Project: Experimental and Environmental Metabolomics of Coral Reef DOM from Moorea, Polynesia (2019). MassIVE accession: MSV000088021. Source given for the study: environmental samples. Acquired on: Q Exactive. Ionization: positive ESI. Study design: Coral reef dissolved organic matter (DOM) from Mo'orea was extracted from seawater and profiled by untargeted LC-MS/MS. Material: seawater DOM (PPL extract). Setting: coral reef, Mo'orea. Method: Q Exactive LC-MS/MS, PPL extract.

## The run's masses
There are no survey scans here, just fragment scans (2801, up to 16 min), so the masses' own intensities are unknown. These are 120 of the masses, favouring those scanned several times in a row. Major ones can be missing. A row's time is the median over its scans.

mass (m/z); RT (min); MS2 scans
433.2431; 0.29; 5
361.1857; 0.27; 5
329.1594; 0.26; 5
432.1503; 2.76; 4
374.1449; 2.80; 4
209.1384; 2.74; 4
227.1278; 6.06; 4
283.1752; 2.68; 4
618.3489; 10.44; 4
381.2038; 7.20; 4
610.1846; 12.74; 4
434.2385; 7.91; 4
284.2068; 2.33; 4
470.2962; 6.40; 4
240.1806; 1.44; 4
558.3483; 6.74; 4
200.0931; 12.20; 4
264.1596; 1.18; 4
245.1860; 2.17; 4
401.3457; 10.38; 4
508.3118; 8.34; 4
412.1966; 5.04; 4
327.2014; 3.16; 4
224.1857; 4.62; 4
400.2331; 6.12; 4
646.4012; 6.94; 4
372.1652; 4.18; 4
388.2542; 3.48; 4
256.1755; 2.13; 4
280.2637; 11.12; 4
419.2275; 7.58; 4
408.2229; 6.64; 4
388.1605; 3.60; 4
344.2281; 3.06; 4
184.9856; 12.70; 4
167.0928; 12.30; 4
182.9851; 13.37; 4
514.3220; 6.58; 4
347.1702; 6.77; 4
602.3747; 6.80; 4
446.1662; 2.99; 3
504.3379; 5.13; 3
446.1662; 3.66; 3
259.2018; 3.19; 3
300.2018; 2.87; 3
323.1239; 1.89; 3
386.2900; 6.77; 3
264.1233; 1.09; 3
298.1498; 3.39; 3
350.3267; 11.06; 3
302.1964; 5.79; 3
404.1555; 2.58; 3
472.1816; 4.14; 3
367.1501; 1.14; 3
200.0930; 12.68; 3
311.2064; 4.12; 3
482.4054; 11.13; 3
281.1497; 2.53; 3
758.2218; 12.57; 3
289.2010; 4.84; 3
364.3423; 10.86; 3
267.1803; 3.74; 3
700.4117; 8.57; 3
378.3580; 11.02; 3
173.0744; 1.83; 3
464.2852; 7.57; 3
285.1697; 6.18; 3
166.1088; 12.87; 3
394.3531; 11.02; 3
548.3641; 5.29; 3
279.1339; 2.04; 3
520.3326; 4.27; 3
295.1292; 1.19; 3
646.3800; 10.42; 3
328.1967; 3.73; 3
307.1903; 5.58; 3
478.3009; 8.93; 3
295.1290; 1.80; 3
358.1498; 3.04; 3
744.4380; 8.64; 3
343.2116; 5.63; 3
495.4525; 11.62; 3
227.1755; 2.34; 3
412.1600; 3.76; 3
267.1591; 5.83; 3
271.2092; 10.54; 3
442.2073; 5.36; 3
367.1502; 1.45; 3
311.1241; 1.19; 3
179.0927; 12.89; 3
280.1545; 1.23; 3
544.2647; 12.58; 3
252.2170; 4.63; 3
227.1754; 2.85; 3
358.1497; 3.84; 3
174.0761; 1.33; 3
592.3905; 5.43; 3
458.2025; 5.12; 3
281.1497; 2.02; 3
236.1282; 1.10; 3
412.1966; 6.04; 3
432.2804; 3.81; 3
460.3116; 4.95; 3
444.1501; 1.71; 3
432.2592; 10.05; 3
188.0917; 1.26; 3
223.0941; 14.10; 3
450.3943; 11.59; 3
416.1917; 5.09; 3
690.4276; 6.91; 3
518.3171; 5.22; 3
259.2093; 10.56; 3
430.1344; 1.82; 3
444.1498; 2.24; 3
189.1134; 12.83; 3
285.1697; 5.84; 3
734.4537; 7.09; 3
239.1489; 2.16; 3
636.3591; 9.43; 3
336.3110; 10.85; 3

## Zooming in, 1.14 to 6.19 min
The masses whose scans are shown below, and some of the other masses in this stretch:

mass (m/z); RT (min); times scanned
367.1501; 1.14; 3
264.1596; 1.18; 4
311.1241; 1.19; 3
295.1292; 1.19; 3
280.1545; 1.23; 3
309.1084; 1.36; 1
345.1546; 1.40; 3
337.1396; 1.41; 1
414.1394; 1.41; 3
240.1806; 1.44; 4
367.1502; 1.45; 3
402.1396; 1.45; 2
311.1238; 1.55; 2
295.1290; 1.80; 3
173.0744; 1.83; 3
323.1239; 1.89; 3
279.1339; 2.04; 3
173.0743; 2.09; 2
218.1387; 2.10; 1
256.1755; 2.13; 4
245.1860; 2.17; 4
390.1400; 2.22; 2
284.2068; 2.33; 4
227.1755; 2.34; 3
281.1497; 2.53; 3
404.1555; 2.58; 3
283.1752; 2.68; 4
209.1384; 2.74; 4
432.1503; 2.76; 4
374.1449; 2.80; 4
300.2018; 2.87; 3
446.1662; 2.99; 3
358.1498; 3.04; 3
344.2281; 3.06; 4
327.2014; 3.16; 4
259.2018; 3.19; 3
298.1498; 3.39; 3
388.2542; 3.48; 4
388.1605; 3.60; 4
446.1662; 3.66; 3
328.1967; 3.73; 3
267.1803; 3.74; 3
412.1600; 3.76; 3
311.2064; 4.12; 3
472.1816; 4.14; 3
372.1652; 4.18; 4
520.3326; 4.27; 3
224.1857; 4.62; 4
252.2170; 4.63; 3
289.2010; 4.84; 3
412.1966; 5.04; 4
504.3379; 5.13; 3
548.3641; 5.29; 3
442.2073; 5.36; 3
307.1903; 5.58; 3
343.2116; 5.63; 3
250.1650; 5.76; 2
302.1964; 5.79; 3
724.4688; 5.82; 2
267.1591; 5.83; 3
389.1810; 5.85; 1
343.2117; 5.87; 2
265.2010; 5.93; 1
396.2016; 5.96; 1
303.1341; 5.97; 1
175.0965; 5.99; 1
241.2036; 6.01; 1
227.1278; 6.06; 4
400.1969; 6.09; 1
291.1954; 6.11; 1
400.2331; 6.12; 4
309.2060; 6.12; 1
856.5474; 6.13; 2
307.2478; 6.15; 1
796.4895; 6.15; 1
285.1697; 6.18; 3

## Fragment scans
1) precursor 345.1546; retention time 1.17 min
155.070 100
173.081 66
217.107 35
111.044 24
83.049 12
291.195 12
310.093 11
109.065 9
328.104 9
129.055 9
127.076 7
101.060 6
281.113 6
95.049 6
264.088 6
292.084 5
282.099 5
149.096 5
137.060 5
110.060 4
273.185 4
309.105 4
Possibly a dimer of the ion at 173.081. Candidate ion formulas, none certain: C16H25O8+ 0.74. If right, neutral C16H24O8, [M+H]+. Under C16H25O8+: fragments: 217.107 C10H17O5+, 173.081 C8H13O4+, 155.070 C8H11O3+, 149.096 C10H13O+, 137.060 C8H9O2+, 129.055 C6H9O3+, 127.076 C7H11O2+, 111.044 C6H7O2+, 109.065 C7H9O+, 101.060 C5H9O2+, 95.049 C6H7O+, 83.049 C5H7O+.

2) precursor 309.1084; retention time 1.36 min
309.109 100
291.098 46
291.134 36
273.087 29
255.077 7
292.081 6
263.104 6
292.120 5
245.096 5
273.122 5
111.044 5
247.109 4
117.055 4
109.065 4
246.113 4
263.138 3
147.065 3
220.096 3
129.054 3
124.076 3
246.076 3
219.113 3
Ion C14H17N2O6+, likely [M+H]+ of C14H16N2O6; structure open. Confidence 0.85.
Peaks:
- 109.065 C7H9O+
- 111.044 C6H7O2+ loss of C8H10N2O4
- 117.055 C5H9O3+ loss of C9H8N2O3
- 124.076 C7H10NO+ loss of C7H7NO5
- 129.054 C6H9O3+ loss of C8H8N2O3
- 147.065 C6H11O4+ loss of C8H6N2O2
- 219.113 C12H15N2O2+ loss of C2H2O4
- 220.096 C12H14NO3+ loss of C2H3NO3
- 246.076 C13H12NO4+ loss of CH5NO2
- 255.077 C14H11N2O3+ loss of 3 H2O
- 263.104 C13H15N2O4+ loss of CH2O2
- 273.087 C14H13N2O4+ loss of 2 H2O
- 291.098 C14H15N2O5+ loss of H2O
- 292.081 C14H14NO6+ loss of NH3
- 309.109 C14H17N2O6+ (precursor)

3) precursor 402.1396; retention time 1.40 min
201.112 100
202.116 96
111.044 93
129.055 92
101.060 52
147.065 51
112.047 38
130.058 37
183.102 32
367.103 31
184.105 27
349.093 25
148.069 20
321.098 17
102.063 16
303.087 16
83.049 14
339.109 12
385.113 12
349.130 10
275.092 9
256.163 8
Ion C17H24NO10+, likely [M+NH4]+ of C17H20O10; structure open. Confidence 0.89.
Peaks:
- 83.049 C5H7O+
- 101.060 C5H9O2+
- 111.044 C6H7O2+
- 129.055 C6H9O3+
- 147.065 C6H11O4+
- 183.102 C10H15O3+
- 201.112 C10H17O4+
- 275.092 C15H15O5+
- 303.087 C16H15O6+
- 321.098 C16H17O7+
- 339.109 C16H19O8+ loss of CH5NO2
- 349.093 C17H17O8+ loss of 2 H2O + NH3
- 367.103 C17H19O9+ loss of H2O + NH3
- 385.113 C17H21O10+ loss of NH3

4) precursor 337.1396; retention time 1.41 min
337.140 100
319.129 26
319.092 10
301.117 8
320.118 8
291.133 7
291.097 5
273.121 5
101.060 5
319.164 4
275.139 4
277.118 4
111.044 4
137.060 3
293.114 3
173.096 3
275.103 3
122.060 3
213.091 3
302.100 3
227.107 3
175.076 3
Composition C16H21N2O6+; not identified further. A better scan would help confirm this. Confidence 0.96.
Peaks:
- 101.060 C5H9O2+
- 111.044 C6H7O2+
- 122.060 C7H8NO+
- 137.060 C8H9O2+
- 173.096 C12H13O+ loss of C4H8N2O5
- 175.076 C11H11O2+ loss of C5H10N2O4
- 213.091 C14H13O2+ loss of C2H8N2O4
- 227.107 C15H15O2+ loss of CH6N2O4
- 273.121 C12H19NO6+•
- 275.103 C14H15N2O4+ loss of C2H6O2
- 275.139 C15H19N2O3+ loss of CH2O3
- 277.118 C14H17N2O4+ loss of C2H4O2
- 291.097 C14H15N2O5+ loss of C2H6O
- 319.129 C16H19N2O5+ loss of H2O
- 337.140 C16H21N2O6+ (precursor)

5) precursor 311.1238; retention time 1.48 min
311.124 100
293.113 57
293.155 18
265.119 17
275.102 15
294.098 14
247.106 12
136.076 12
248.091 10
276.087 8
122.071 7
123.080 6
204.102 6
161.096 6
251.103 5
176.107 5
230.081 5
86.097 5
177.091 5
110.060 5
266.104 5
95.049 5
Ion C14H19N2O6+, likely [M+H]+ of C14H18N2O6; structure open. Confidence 0.85.
Peaks:
- 86.097 C5H12N+
- 95.049 C6H7O+
- 110.060 C6H8NO+
- 123.080 C8H11O+ loss of C6H8N2O5
- 136.076 C8H10NO+ loss of C6H9NO5
- 161.096 C11H13O+ loss of C3H6N2O5
- 176.107 C11H14NO+ loss of C3H5NO5
- 177.091 C11H13O2+ loss of C3H6N2O4
- 204.102 C12H14NO2+ loss of C2H5NO4
- 230.081 C13H12NO3+
- 248.091 C13H14NO4+ loss of CH5NO2
- 251.103 C12H15N2O4+ loss of C2H4O2
- 265.119 C13H17N2O4+ loss of CH2O2
- 275.102 C14H15N2O4+ loss of 2 H2O
- 276.087 C14H14NO5+ loss of H2O + NH3
- 293.113 C14H17N2O5+ loss of H2O
- 311.124 C14H19N2O6+ (precursor)

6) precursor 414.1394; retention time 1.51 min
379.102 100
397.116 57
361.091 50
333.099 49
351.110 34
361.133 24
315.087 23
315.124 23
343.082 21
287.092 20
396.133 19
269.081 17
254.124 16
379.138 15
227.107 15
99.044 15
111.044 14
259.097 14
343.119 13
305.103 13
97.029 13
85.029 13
Ion C18H24NO10+, likely [M+NH4]+ of C18H20O10; structure open. Confidence 0.87.
Peaks:
- 85.029 C4H5O2+
- 97.029 C5H5O2+
- 99.044 C5H7O2+
- 111.044 C6H7O2+
- 227.107 C15H15O2+ loss of C3H9NO8
- 259.097 C15H15O4+ loss of C3H9NO6
- 269.081 C16H13O4+
- 287.092 C16H15O5+
- 305.103 C16H17O6+ loss of C2H7NO4
- 315.087 C17H15O6+
- 343.082 C18H15O7+
- 379.102 C18H19O9+ loss of H2O + NH3

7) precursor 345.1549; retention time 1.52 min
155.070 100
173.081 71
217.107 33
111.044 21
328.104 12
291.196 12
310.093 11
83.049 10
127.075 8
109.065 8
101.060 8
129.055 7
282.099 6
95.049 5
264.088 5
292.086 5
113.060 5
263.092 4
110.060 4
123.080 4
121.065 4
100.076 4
Possibly a dimer of the ion at 173.081. Candidate ion formulas, none certain: C16H25O8+ 0.63. If right, neutral C16H24O8, [M+H]+. Under C16H25O8+: fragments: 263.092 C14H15O5+, 217.107 C10H17O5+, 173.081 C8H13O4+, 155.070 C8H11O3+, 129.055 C6H9O3+, 127.075 C7H11O2+, 113.060 C6H9O2+, 111.044 C6H7O2+, 109.065 C7H9O+, 101.060 C5H9O2+, 95.049 C6H7O+, 83.049 C5H7O+.

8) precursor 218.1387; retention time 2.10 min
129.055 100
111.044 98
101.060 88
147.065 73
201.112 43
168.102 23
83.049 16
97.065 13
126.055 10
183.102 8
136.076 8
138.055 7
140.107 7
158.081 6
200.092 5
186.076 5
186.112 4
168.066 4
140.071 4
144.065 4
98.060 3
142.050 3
Composition C10H20NO4+; not identified further. Confidence 1.00.
Peaks:
- 83.049 C5H7O+ loss of C5H13NO3
- 97.065 C6H9O+ loss of C4H11NO3
- 101.060 C5H9O2+ loss of C5H11NO2
- 111.044 C6H7O2+
- 129.055 C6H9O3+ loss of C4H11NO
- 147.065 C6H11O4+ loss of C4H9N
- 158.081 C7H12NO3+ loss of C3H8O
- 168.102 C9H14NO2+
- 183.102 C10H15O3+ loss of H2O + NH3
- 186.112 C9H16NO3+ loss of CH4O
- 201.112 C10H17O4+ loss of NH3

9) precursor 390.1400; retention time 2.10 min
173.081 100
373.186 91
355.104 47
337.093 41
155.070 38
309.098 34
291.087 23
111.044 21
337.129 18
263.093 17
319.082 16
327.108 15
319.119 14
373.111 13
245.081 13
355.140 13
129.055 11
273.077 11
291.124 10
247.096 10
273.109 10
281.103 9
Ion C16H24NO10+, likely [M+NH4]+ of C16H20O10; structure open. Confidence 0.91.
Peaks:
- 111.044 C6H7O2+
- 129.055 C6H9O3+
- 155.070 C8H11O3+
- 173.081 C8H13O4+
- 245.081 C14H13O4+
- 247.096 C14H15O4+
- 291.087 C15H15O6+
- 319.082 C16H15O7+
- 327.108 C15H19O8+ loss of CH5NO2
- 337.093 C16H17O8+ loss of 2 H2O + NH3
- 355.104 C16H19O9+ loss of H2O + NH3

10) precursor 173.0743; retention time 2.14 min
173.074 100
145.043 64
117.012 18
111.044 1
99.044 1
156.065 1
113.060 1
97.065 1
Composition C7H13N2OS+; not identified further. Confidence 1.00.
Peaks:
- 117.012 C3H5N2OS+ loss of C4H8
- 145.043 C5H9N2OS+ loss of C2H4
- 173.074 C7H13N2OS+ (precursor)

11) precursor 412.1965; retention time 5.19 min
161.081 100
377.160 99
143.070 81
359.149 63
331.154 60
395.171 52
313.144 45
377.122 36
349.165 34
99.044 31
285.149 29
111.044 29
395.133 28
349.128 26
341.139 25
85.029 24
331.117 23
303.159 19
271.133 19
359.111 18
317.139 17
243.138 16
Ion C20H30NO8+, likely [M+NH4]+ of C20H26O8; structure open. Confidence 0.99.
Peaks:
- 85.029 C4H5O2+
- 99.044 C5H7O2+
- 111.044 C6H7O2+
- 143.070 C7H11O3+
- 161.081 C7H13O4+
- 243.138 C16H19O2+ loss of C4H11NO6
- 271.133 C17H19O3+
- 285.149 C18H21O3+
- 303.159 C18H23O4+ loss of C2H7NO4
- 313.144 C19H21O4+
- 317.139 C18H21O5+
- 331.117 C18H19O6+
- 331.154 C19H23O5+
- 341.139 C20H21O5+
- 349.128 C18H21O7+
- 349.165 C19H25O6+ loss of CH5NO2
- 359.149 C20H23O6+ loss of 2 H2O + NH3
- 377.160 C20H25O7+ loss of H2O + NH3
- 395.171 C20H27O8+ loss of NH3

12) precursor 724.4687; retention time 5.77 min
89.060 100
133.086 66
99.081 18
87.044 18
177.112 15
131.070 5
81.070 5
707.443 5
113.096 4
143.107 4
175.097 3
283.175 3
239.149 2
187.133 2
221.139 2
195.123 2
Tentative composition C32H70NO16+. Confidence 0.59.
Ranked candidates for C32H66O16 [M+NH4]+:
- 0.11 OCCOCCOCCOCCOCCOCCOCCOCCCCOCCOCCOCCOCCOCCOCCOCCO (in silico)
- 0.04 CCOCCOCCOCCOCCOCCOCCOCCOCCOCCOCCOCCOCCOCCOCCOCCO
- 0.85 something else
Peaks:
- 81.070 C6H9+
- 87.044 C4H7O2+
- 89.060 C4H9O2+
- 99.081 C6H11O+
- 113.096 C7H13O+
- 131.070 C6H11O3+
- 133.086 C6H13O3+
- 143.107 C8H15O2+
- 177.112 C8H17O4+
- 707.443 C32H67O16+ loss of NH3

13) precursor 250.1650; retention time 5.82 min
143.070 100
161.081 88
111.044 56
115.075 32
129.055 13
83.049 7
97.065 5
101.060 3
Ion C11H24NO5+, likely [M+NH4]+ of C11H20O5; structure open. Confidence 0.99.
Ranked candidates for C11H20O5 [M+NH4]+:
- 0.11 7-(4-hydroxybutoxy)-7-oxoheptanoic acid, O=C(O)CCCCCC(=O)OCCCCO
- 0.08 6-O-(4-hydroxybutyl) 1-O-methyl hexanedioate, COC(=O)CCCCC(=O)OCCCCO
- 0.81 something else
Peaks:
- 83.049 C5H7O+
- 97.065 C6H9O+
- 111.044 C6H7O2+
- 115.075 C6H11O2+ loss of C5H13NO3
- 129.055 C6H9O3+
- 161.081 C7H13O4+ loss of C4H11NO

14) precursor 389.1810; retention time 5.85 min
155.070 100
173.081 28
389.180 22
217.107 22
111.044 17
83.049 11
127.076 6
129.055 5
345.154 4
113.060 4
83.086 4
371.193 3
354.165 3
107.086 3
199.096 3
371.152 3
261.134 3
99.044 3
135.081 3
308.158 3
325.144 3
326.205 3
Tentatively 1,4,7,14,17-pentaoxacyclotricosane-8,13,18,23-tetrone, O=C1CCCCC(=O)OCCOC(=O)CCCCC(=O)OCCOCCO1 or a related isomer (C18H28O9, [M+H]+). Confidence 0.51.
Ranked candidates:
- 0.12 1,4,7,14,17-pentaoxacyclotricosane-8,13,18,23-tetrone, O=C1CCCCC(=O)OCCOC(=O)CCCCC(=O)OCCOCCO1 as [M+H]+
- 0.05 O=C(CCCCC(=O)OCCOC(=O)CCCCC(=O)OCCO)OCCO as [M+H-H2O]+
- 0.04 O=C(O)CCCCC(=O)OCCOCCOCCOC(=O)CCCCC(=O)O as [M+H-H2O]+
- 0.79 something else
Peaks:
- 83.049 C5H7O+
- 111.044 C6H7O2+
- 127.076 C7H11O2+
- 129.055 C6H9O3+
- 155.070 C8H11O3+
- 173.081 C8H13O4+
- 217.107 C10H17O5+ loss of C8H12O4
- 345.154 C16H25O8+ loss of C2H4O
- 389.180 C18H29O9+ (precursor)

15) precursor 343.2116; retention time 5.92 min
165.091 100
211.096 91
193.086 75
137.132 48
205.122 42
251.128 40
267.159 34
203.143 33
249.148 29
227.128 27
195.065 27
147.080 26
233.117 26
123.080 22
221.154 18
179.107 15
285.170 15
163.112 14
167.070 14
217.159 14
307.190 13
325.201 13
Ion C18H31O6+, likely [M+H]+ of C18H30O6; structure open. Confidence 0.80.
Peaks:
- 123.080 C8H11O+
- 137.132 C10H17+
- 147.080 C10H11O+
- 163.112 C11H15O+ loss of C7H16O5
- 165.091 C10H13O2+ loss of C8H18O4
- 167.070 C9H11O3+ loss of C9H20O3
- 179.107 C11H15O2+ loss of C7H16O4
- 211.096 C11H15O4+ loss of C7H16O2
- 217.159 C15H21O+
- 221.154 C14H21O2+ loss of C4H10O4
- 227.128 C12H19O4+ loss of C6H12O2
- 249.148 C15H21O3+
- 267.159 C15H23O4+ loss of C3H8O2
- 285.170 C15H25O5+ loss of C3H6O
- 307.190 C18H27O4+ loss of 2 H2O
- 325.201 C18H29O5+ loss of H2O

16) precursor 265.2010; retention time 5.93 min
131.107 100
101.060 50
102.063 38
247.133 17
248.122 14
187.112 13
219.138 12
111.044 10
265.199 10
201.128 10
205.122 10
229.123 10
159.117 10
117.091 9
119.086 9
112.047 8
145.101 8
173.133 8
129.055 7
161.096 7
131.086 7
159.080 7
Tentative composition C13H29O5+. The call may need more than this one scan. Confidence 0.57.
Ranked candidates for C13H28O5 [M+H]+:
- 0.12 1-[2-[2-(2-butoxyethoxy)ethoxy]ethoxy]propan-2-ol, CCCCOCCOCCOCCOCC(C)O
- 0.03 3-[2-[2-(2-butoxyethoxy)ethoxy]ethoxy]propan-1-ol, CCCCOCCOCCOCCOCCCO (in silico)
- 0.85 something else
Peaks:
- 101.060 C5H9O2+
- 111.044 C6H7O2+
- 117.091 C6H13O2+ loss of C7H16O3
- 119.086 C9H11+
- 129.055 C6H9O3+
- 131.086 C10H11+
- 131.107 C7H15O2+ loss of C6H14O3
- 145.101 C11H13+
- 265.199 C13H29O5+ (precursor)

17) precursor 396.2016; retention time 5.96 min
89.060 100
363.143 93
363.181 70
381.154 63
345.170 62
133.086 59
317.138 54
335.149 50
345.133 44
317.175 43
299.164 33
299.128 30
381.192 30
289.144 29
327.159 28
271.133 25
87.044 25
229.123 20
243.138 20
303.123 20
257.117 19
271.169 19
Ion C20H30NO7+, likely [M+NH4]+ of C20H26O7; structure open. Confidence 0.84.
Peaks:
- 87.044 C4H7O2+
- 89.060 C4H9O2+
- 133.086 C6H13O3+
- 229.123 C15H17O2+ loss of C5H13NO5
- 243.138 C16H19O2+ loss of C4H11NO5
- 271.133 C17H19O3+
- 271.169 C18H23O2+ loss of C2H7NO5
- 289.144 C17H21O4+ loss of C3H9NO3
- 299.128 C18H19O4+
- 299.164 C19H23O3+
- 303.123 C17H19O5+
- 317.138 C18H21O5+
- 317.175 C19H25O4+ loss of CH5NO3
- 335.149 C18H23O6+ loss of C2H7NO

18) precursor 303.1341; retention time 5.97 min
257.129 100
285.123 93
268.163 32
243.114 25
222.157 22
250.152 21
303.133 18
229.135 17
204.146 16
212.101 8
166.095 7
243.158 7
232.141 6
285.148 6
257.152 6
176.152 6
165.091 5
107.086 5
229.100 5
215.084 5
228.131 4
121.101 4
Ion C16H19N2O4+, likely [M+H]+ of C16H18N2O4; structure open. A better scan would help confirm this. Confidence 0.87.
Ranked candidates for C16H18N2O4 [M+H]+:
- 0.09 C=CC1=C(C)C(=CC2=C(C)C(CCC(=O)O)C(=O)N2)NC1=O
- 0.04 C=CC1=C(C)C(=O)NC1=CC1=C(C)C(CCC(=O)O)C(=O)N1
- 0.87 something else
Peaks:
- 107.086 C8H11+ loss of C8H8N2O4
- 121.101 C9H13+ loss of C7H6N2O4
- 165.091 C10H13O2+ loss of C6H6N2O2
- 229.135 C14H17N2O+ loss of C2H2O3
- 243.114 C14H15N2O2+ loss of C2H4O2
- 257.129 C15H17N2O2+ loss of CH2O2
- 285.123 C16H17N2O3+ loss of H2O
- 303.133 C16H19N2O4+ (precursor)

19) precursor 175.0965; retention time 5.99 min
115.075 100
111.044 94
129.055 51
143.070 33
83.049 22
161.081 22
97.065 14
[M+H]+ of C8H14O4, probably Dimethyl adipate, COC(=O)CCCCC(=O)OC. Confidence 0.75. Likely class: Fatty Acyls.
Ranked candidates for C8H14O4 [M+H]+:
- 0.75 Dimethyl adipate, COC(=O)CCCCC(=O)OC
- 0.25 something else
Peaks:
- 83.049 C5H7O+ loss of C3H8O3
- 97.065 C6H9O+ loss of C2H6O3
- 111.044 C6H7O2+
- 115.075 C6H11O2+ loss of C2H4O2
- 129.055 C6H9O3+ loss of C2H6O
- 143.070 C7H11O3+ loss of CH4O
- 161.081 C7H13O4+ loss of CH2

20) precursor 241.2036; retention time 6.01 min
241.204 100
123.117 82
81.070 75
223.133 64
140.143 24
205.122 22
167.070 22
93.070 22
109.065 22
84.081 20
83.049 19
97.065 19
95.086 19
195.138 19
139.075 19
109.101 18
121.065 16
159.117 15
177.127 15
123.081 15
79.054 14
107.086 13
Low-mass fragments fit 140.143 C9H18N+, 84.081 C5H10N+.

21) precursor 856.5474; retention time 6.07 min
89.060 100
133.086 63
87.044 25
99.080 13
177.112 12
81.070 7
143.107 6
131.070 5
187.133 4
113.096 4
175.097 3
Tentative composition C38H82NO19+. Confidence 0.66.
Ranked candidates for C38H78O19 [M+NH4]+:
- 0.08 CCC(CO)(COCCOCCOCCOCCOCCOCCOCCOCCO)COCCOCCOCCOCCOCCOCCOCCOCCO (in silico)
- 0.04 OCCOCCOCCOCCOCCOCCOCCOCCOCCCCOCCOCCOCCOCCOCCOCCOCCOCCOCCO
- 0.88 something else
Peaks:
- 81.070 C6H9+
- 87.044 C4H7O2+
- 89.060 C4H9O2+
- 99.080 C6H11O+
- 131.070 C6H11O3+
- 133.086 C6H13O3+
- 143.107 C8H15O2+
- 177.112 C8H17O4+
- 187.133 C10H19O3+

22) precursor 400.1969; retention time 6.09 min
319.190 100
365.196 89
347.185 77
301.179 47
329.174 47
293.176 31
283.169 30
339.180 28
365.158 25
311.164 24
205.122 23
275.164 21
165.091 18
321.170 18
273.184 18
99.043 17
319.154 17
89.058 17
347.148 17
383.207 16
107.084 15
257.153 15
Ion C19H30NO8+, likely [M+NH4]+ of C19H26O8; structure open.

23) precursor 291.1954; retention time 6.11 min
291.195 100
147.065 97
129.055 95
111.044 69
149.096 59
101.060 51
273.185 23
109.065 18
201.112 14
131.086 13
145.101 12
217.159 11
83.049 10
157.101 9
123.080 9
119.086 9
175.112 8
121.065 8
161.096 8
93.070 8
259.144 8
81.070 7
Composition C18H27O3+; not identified further. Confidence 0.99.
Peaks:
- 81.070 C6H9+
- 83.049 C5H7O+
- 93.070 C7H9+ loss of C11H18O3
- 101.060 C5H9O2+ loss of C13H18O
- 109.065 C7H9O+ loss of C11H18O2
- 111.044 C6H7O2+ loss of C12H20O
- 119.086 C9H11+ loss of C9H16O3
- 121.065 C8H9O+ loss of C10H18O2
- 123.080 C8H11O+ loss of C10H16O2
- 129.055 C6H9O3+ loss of C12H18
- 131.086 C10H11+ loss of C8H16O3
- 145.101 C11H13+ loss of C7H14O3
- 149.096 C10H13O+ loss of C8H14O2
- 157.101 C12H13+ loss of C6H14O3
- 161.096 C11H13O+ loss of C7H14O2
- 175.112 C12H15O+ loss of C6H12O2
- 217.159 C15H21O+ loss of C3H6O2
- 273.185 C18H25O2+ loss of H2O
- 291.195 C18H27O3+ (precursor)

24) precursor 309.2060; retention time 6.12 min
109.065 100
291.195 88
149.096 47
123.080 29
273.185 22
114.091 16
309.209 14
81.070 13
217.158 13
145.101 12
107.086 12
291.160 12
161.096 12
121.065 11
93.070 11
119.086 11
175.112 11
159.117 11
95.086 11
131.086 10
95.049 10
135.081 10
Tentatively 16-B1-PhytoP (LMFA02030004), CCC(O)C=CC1=C(CCCCCCCC(=O)O)C(=O)CC1 or a related isomer (C18H28O4, [M+H]+). Confidence 0.53.
Peaks:
- 81.070 C6H9+
- 93.070 C7H9+
- 95.049 C6H7O+
- 95.086 C7H11+
- 107.086 C8H11+
- 109.065 C7H9O+
- 119.086 C9H11+ loss of C9H18O4
- 121.065 C8H9O+ loss of C10H20O3
- 123.080 C8H11O+ loss of C10H18O3
- 131.086 C10H11+ loss of C8H18O4
- 135.081 C9H11O+ loss of C9H18O3
- 145.101 C11H13+ loss of C7H16O4
- 149.096 C10H13O+ loss of C8H16O3
- 159.117 C12H15+ loss of C6H14O4
- 161.096 C11H13O+ loss of C7H16O3
- 175.112 C12H15O+ loss of C6H14O3
- 217.158 C15H21O+ loss of C3H8O3
- 273.185 C18H25O2+ loss of 2 H2O
- 291.195 C18H27O3+ loss of H2O
- 309.209 C18H29O4+ (precursor)

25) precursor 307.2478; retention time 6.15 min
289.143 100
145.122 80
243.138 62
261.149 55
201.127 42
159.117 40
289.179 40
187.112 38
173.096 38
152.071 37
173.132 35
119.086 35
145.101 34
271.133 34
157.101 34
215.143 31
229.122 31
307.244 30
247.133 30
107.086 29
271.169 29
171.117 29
Tentative composition C16H35O5+. A better scan would help confirm this.

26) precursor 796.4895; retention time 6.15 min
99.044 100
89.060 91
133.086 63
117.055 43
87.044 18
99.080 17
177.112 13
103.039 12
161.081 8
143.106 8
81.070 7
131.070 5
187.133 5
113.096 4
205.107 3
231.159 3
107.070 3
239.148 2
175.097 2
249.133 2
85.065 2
Ion C35H74NO18+, likely [M+NH4]+ of C35H70O18; structure open. Confidence 0.71.
Peaks:
- 81.070 C6H9+
- 87.044 C4H7O2+
- 89.060 C4H9O2+
- 99.044 C5H7O2+
- 99.080 C6H11O+
- 103.039 C4H7O3+
- 117.055 C5H9O3+
- 131.070 C6H11O3+
- 133.086 C6H13O3+
- 143.106 C8H15O2+
- 161.081 C7H13O4+
- 177.112 C8H17O4+
- 187.133 C10H19O3+

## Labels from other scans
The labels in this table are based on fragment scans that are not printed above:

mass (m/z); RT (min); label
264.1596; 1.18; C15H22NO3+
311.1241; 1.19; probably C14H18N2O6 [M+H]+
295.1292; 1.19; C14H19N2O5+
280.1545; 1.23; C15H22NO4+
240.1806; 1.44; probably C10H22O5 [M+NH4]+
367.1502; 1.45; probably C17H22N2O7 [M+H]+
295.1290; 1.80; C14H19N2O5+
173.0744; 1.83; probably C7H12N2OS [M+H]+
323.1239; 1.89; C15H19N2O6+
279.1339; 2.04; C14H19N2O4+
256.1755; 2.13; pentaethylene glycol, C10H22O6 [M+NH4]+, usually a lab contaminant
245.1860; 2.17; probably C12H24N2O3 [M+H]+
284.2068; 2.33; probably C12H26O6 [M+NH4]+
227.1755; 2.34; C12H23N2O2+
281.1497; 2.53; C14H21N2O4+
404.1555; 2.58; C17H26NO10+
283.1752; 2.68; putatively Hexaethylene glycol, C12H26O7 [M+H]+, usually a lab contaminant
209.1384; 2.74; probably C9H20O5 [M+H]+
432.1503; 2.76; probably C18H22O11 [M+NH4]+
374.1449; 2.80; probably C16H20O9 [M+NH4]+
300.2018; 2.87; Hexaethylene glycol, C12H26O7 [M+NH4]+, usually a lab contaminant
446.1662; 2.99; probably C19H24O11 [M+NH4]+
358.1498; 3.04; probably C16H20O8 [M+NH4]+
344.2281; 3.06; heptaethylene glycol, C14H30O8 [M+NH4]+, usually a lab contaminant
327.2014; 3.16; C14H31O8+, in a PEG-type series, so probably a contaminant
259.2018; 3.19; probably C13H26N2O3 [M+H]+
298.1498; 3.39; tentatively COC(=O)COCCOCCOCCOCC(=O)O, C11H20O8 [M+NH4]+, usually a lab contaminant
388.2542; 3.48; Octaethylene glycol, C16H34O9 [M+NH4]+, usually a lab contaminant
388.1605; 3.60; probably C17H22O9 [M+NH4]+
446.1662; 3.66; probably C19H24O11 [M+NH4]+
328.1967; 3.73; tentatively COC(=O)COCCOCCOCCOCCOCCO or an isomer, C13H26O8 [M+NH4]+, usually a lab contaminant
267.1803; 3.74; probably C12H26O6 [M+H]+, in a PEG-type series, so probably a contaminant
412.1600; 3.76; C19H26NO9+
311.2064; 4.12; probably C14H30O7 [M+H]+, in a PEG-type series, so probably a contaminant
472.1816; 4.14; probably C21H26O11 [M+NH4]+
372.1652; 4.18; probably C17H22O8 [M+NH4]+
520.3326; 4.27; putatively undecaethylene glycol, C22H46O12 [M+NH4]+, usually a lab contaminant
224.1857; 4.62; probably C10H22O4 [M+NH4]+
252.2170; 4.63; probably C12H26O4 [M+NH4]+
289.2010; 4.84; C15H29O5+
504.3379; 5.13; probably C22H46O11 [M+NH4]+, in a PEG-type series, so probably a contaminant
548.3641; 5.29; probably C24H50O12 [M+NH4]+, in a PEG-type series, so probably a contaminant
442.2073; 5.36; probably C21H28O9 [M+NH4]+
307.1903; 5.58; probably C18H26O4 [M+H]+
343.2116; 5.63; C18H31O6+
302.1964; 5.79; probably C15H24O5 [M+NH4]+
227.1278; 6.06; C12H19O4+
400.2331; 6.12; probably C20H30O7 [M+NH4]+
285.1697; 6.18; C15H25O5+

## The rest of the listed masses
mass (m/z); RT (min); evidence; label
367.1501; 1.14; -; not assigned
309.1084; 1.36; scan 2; probably C14H16N2O6 [M+H]+
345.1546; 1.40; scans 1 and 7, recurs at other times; not assigned (perhaps background, or a peak's tail)
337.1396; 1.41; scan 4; probably C16H21N2O6+
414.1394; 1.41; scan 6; probably C18H20O10 [M+NH4]+
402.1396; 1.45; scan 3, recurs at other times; probably C17H20O10 [M+NH4]+ (perhaps background, or a peak's tail)
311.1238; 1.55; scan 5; probably C14H18N2O6 [M+H]+
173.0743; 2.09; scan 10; C7H13N2OS+
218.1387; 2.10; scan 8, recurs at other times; C10H20NO4+ (perhaps background, or a peak's tail)
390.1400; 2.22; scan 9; probably C16H20O10 [M+NH4]+
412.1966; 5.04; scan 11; probably C20H26O8 [M+NH4]+
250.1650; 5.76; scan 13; probably C11H20O5 [M+NH4]+
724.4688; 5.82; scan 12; tentatively C32H70NO16+, in a PEG-type series, so probably a contaminant
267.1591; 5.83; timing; probably [M+H-H2O]+ of the molecule that gives 302.1964 (C15H24O5)
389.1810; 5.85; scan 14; tentatively 1,4,7,14,17-pentaoxacyclotricosane-8,13,18,23-tetrone or an isomer, C18H28O9 [M+H]+, usually a lab contaminant
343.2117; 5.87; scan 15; probably C18H30O6 [M+H]+
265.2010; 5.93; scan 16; tentatively C13H29O5+
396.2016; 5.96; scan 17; probably C20H26O7 [M+NH4]+
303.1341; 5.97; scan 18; probably C16H18N2O4 [M+H]+
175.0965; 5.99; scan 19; likely Dimethyl adipate, C8H14O4 [M+H]+, usually a lab contaminant
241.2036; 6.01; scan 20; not assigned
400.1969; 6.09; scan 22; probably C19H26O8 [M+NH4]+
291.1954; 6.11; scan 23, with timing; probably [M+H-H2O]+ of the molecule that gives 309.2060 (tentatively 16-B1-PhytoP (LMFA02030004) or an isomer)
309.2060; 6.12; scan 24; tentatively 16-B1-PhytoP (LMFA02030004) or an isomer, C18H28O4 [M+H]+
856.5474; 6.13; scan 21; tentatively C38H82NO19+, in a PEG-type series, so probably a contaminant
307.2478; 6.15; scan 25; tentatively C16H35O5+
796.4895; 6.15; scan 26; probably C35H70O18 [M+NH4]+

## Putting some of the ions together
- At 5.79 min, 2 masses probably come from one molecule, C15H24O5: 302.1964 [M+NH4]+ and 267.1591 [M+H-H2O]+.
- At 6.12 min, 2 masses probably come from one molecule, tentatively 16-B1-PhytoP (LMFA02030004) or an isomer (C18H28O4): 309.2060 [M+H]+ and 291.1954 [M+H-H2O]+.